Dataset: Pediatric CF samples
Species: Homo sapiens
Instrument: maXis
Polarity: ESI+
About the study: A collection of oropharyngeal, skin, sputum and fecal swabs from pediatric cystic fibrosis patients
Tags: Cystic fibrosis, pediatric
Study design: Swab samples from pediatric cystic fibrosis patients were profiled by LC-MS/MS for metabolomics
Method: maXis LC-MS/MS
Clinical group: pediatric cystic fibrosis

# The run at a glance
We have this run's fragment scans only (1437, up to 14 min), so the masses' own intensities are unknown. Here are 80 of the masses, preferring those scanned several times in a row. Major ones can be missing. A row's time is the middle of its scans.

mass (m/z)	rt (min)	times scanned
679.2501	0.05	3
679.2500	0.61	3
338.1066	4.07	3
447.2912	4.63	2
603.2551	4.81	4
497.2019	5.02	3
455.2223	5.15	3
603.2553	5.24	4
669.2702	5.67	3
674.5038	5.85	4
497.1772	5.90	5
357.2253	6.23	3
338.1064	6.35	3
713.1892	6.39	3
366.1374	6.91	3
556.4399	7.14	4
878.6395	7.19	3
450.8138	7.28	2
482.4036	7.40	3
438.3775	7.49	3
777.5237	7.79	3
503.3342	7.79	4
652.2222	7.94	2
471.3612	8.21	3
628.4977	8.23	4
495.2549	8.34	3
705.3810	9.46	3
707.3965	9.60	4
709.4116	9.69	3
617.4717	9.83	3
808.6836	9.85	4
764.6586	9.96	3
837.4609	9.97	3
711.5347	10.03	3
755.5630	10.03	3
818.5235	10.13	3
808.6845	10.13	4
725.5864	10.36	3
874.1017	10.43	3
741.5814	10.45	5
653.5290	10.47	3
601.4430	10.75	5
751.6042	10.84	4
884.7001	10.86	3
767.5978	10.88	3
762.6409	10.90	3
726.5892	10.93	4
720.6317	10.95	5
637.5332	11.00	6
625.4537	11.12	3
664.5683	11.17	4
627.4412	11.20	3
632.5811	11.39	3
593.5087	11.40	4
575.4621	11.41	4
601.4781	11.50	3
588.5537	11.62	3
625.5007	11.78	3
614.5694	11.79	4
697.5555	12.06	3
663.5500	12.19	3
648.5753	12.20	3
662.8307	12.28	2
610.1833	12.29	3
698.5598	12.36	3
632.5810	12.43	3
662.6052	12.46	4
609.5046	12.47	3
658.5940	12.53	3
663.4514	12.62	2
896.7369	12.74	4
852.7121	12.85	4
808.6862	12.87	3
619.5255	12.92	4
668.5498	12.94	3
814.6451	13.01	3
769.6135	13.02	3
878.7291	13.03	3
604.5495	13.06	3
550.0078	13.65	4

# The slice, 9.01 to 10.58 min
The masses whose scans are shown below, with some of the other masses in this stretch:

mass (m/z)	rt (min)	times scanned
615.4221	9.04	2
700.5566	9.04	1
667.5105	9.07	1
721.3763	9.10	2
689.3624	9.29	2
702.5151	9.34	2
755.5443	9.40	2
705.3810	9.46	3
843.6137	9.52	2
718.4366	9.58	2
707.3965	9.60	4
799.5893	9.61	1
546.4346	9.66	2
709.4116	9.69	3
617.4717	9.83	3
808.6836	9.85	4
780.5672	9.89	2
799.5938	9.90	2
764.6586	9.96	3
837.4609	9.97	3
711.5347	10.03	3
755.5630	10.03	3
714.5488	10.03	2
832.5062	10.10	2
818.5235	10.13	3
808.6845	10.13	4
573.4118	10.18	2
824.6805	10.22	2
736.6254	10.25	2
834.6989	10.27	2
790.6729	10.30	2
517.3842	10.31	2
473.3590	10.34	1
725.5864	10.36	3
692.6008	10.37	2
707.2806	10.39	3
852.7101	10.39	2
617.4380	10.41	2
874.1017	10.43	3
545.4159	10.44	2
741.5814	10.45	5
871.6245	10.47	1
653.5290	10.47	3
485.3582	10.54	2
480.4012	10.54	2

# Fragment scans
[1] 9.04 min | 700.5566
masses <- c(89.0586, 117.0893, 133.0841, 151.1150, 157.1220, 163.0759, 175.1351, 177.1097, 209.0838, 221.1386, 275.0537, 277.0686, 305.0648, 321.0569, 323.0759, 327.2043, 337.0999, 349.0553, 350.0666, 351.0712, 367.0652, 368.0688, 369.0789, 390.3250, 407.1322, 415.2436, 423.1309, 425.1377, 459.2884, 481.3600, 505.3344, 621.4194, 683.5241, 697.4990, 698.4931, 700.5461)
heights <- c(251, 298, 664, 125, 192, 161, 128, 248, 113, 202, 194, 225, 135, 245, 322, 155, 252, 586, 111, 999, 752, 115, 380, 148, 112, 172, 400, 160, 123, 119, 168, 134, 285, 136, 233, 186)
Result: Best ion formula, uncertain: C36H78NO11+.

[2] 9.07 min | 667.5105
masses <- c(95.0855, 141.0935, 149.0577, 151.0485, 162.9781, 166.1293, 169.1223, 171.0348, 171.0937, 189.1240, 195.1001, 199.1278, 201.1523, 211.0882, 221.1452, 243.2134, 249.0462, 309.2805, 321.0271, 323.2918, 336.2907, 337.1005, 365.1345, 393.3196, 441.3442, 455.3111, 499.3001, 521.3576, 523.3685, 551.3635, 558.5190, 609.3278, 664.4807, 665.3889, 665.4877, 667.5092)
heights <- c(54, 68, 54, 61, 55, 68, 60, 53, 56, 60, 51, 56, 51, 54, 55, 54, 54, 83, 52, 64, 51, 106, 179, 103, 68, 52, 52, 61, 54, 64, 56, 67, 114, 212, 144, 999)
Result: Fragments with one fitting formula: 169.1223 C10H17O2+, 95.0855 C7H11+.

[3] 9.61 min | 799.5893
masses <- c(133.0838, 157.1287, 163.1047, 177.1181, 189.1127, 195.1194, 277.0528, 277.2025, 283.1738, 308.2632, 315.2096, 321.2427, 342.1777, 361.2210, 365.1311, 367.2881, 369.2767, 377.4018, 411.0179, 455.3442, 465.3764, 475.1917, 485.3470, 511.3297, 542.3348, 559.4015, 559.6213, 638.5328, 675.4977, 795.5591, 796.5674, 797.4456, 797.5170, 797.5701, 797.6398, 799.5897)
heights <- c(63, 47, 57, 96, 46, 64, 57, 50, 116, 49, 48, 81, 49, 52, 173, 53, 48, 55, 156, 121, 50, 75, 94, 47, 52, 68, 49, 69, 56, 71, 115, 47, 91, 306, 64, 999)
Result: Best ion formula, uncertain: C42H85N2NaO8P+. This ion alone may not settle the call.

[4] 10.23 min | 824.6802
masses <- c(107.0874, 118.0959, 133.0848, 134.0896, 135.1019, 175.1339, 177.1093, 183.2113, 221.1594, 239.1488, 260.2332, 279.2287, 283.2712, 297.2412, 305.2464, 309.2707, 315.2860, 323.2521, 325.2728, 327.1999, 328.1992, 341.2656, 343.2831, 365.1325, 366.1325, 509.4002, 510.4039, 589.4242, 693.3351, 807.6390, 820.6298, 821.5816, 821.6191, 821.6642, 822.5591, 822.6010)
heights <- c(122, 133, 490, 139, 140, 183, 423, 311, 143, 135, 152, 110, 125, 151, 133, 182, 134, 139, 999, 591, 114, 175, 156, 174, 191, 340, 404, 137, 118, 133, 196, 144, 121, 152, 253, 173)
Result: Fragments with one fitting formula: 135.1019 C6H15O3+.

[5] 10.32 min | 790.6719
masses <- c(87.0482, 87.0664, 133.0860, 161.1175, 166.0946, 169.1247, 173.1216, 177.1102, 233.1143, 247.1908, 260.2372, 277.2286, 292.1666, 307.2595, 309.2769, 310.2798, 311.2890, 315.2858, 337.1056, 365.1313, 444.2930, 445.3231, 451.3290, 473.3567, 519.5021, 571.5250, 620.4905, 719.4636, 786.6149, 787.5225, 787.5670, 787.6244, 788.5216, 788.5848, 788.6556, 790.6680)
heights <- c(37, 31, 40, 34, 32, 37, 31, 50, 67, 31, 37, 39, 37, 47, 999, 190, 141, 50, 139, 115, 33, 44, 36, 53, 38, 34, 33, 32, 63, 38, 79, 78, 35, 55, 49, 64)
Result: Best ion formula, uncertain: C45H92NO9+. This ion alone may not settle the call. Estimated probability 0.55.
Peak formulas, by exact mass:
790.6680 = precursor
309.2769 = C20H37O2+

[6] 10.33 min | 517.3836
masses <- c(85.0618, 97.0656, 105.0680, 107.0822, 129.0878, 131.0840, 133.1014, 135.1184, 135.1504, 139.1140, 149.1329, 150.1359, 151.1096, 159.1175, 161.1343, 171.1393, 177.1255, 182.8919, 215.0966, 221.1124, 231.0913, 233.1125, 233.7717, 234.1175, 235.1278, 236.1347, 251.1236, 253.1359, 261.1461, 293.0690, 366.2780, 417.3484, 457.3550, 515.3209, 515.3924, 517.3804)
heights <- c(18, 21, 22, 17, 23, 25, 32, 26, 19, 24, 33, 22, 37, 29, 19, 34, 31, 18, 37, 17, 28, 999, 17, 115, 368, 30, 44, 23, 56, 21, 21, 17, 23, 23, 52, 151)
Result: Best ion formula, uncertain: C30H54NaO5+. This ion alone may not settle the call.

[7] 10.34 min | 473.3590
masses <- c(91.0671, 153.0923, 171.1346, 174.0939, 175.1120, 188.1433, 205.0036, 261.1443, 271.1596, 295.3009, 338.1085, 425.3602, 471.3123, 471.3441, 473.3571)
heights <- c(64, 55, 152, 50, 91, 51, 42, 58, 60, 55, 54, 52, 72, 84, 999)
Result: Best ion formula, uncertain: C28H50NaO4+. This ion alone may not settle the call.

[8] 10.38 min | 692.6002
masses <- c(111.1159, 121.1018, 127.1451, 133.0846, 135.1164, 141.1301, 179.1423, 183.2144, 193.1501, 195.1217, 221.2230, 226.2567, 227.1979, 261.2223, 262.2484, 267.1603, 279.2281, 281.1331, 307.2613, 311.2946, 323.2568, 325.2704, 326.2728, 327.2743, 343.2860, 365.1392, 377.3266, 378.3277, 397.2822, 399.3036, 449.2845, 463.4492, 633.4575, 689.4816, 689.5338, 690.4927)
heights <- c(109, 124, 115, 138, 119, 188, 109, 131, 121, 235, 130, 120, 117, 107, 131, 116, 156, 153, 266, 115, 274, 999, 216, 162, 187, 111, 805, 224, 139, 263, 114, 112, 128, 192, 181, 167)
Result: Fragments with one fitting formula: 135.1164 C10H15+, 111.1159 C8H15+.

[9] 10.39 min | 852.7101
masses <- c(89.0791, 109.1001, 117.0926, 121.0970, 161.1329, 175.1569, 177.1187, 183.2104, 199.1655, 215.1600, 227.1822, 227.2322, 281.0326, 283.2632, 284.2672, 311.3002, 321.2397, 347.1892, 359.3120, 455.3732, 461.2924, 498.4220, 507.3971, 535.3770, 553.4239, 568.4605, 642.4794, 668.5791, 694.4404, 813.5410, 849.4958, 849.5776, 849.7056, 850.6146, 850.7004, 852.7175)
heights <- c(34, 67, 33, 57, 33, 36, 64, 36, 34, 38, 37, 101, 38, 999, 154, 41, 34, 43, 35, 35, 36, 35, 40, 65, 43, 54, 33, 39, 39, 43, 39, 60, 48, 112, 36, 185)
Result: Fragments with one fitting formula: 121.0970 C4H13N2O2+, 109.1001 C8H13+.

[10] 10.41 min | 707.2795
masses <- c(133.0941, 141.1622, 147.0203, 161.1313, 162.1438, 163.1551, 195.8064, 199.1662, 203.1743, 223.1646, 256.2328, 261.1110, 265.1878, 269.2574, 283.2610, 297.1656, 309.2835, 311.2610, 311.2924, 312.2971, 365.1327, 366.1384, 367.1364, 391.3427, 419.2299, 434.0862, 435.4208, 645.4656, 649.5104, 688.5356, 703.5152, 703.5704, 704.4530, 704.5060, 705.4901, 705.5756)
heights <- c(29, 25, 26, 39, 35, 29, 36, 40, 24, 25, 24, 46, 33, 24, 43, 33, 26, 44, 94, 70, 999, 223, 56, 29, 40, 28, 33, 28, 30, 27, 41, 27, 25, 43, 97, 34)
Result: Best ion formula, uncertain: C40H44NaO10+. A better scan would help confirm this. Estimated probability 0.69.
Peak formulas, by exact mass:
365.1327 = C29H17+
261.1110 = C15H17O4+

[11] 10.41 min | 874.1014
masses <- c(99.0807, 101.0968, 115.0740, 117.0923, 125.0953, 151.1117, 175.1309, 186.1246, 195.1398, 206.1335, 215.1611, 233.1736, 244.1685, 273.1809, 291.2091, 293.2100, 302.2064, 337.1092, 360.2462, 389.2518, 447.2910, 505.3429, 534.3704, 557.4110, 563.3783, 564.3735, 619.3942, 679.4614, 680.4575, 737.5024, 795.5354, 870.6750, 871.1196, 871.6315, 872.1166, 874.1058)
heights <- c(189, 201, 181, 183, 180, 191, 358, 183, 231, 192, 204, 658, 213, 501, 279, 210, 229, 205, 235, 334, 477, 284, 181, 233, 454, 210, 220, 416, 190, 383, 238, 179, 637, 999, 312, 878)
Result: Fragments with one fitting formula: 151.1117 C10H15O+, 99.0807 C6H11O+.

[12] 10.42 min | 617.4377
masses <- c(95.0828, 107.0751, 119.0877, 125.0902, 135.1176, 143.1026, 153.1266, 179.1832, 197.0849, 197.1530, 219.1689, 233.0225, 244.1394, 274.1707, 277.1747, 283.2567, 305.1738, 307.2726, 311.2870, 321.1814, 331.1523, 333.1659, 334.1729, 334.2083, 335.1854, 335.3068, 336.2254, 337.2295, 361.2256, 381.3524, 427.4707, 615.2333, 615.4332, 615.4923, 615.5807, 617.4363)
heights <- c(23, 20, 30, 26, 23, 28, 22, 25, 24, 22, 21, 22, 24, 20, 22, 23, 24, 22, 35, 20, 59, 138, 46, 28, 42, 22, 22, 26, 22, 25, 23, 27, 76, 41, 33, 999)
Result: Best ion formula, uncertain: C35H62NaO7+.

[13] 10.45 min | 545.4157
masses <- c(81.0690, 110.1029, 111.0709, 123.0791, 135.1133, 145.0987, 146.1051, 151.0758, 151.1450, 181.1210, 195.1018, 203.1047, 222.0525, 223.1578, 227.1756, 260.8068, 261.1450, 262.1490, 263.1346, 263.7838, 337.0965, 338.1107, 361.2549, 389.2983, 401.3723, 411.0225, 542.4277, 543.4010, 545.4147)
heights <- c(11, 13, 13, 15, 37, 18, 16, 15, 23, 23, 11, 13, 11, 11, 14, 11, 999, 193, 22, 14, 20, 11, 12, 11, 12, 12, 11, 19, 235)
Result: Best ion formula, uncertain: C32H58NaO5+. Estimated probability 0.80.
Peak formulas, by exact mass:
545.4147 = precursor
261.1450 = C14H22NaO3+

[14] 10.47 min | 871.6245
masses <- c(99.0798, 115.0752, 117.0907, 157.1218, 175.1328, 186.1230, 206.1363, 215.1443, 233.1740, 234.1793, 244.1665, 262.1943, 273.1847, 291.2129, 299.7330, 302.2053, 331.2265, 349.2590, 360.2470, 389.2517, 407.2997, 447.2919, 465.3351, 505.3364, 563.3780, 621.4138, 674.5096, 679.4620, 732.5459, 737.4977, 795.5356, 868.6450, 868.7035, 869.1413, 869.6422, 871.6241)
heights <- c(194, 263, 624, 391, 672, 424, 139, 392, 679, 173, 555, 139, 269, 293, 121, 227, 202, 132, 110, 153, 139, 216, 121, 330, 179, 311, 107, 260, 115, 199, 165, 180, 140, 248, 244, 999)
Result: Fragments with one fitting formula: 117.0907 C6H13O2+, 115.0752 C6H11O2+.

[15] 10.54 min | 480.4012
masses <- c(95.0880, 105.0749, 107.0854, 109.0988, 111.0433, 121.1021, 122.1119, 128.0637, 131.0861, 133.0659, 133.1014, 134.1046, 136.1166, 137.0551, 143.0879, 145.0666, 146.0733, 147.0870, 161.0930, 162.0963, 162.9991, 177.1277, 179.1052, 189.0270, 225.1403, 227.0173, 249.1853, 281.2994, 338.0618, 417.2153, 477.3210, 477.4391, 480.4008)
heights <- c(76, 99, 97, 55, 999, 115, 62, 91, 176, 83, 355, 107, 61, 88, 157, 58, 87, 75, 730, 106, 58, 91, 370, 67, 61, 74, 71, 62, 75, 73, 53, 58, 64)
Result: Likely formula C29H50O4 ([M+NH4]+, ion C29H54NO4+). A better scan would help confirm this. Estimated probability 0.88.
Peak formulas, by exact mass:
480.4008 = precursor
249.1853 = C16H25O2+
179.1052 = C11H15O2+
177.1277 = C12H17O+
133.1014 = C10H13+
131.0861 = C10H11+
111.0433 = C6H7O2+
107.0854 = C8H11+

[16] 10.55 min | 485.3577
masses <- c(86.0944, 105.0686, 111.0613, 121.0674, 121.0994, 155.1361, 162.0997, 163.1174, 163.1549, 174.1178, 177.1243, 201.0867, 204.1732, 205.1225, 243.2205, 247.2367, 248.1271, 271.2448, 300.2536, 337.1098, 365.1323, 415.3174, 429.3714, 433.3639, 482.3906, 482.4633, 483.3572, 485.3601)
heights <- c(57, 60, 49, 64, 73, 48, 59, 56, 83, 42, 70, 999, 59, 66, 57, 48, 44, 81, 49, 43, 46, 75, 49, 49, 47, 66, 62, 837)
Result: Appears at about the same time as scan 15, and the two masses fit one molecule, C29H50O4, as [M+NH4]+ there and [M+Na]+ here. That would make the ion C29H50NaO4+.

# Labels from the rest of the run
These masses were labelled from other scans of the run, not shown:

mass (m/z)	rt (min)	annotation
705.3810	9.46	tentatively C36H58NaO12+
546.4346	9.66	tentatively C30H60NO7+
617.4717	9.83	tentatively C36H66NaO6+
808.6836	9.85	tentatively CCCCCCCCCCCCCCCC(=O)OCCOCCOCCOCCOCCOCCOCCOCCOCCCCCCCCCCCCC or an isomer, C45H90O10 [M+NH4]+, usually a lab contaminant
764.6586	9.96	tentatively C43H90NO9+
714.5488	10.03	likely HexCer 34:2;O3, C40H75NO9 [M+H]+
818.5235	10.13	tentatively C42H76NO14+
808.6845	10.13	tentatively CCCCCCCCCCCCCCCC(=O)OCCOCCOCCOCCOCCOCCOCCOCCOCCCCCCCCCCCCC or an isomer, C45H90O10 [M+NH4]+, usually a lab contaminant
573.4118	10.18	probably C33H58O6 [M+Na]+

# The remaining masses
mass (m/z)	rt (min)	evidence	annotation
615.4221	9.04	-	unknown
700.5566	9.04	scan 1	tentatively C36H78NO11+
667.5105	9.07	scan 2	unknown
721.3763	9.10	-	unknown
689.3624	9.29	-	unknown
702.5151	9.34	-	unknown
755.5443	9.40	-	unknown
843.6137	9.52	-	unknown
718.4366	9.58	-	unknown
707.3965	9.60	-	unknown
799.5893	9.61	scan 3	tentatively C42H85N2NaO8P+
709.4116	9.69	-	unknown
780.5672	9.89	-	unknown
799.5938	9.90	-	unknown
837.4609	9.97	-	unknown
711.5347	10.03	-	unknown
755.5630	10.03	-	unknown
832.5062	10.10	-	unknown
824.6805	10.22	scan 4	unknown
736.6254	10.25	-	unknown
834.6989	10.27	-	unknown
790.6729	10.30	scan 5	tentatively C45H92NO9+
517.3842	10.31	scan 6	tentatively C30H54NaO5+
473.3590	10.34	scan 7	tentatively C28H50NaO4+
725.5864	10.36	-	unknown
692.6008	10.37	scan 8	unknown
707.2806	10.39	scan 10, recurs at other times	tentatively C40H44NaO10+ (perhaps background, or a peak's tail)
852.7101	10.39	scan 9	unknown
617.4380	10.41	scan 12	tentatively C35H62NaO7+
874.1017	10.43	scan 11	unknown
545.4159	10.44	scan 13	tentatively C32H58NaO5+
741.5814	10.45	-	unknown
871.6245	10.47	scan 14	unknown
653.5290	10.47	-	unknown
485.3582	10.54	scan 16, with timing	probably [M+Na]+ of the molecule that gives 480.4012 (C29H50O4)
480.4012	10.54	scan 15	probably C29H50O4 [M+NH4]+

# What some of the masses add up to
- At 10.54 min, 2 masses probably come from one molecule, C29H50O4: 480.4012 [M+NH4]+ and 485.3582 [M+Na]+.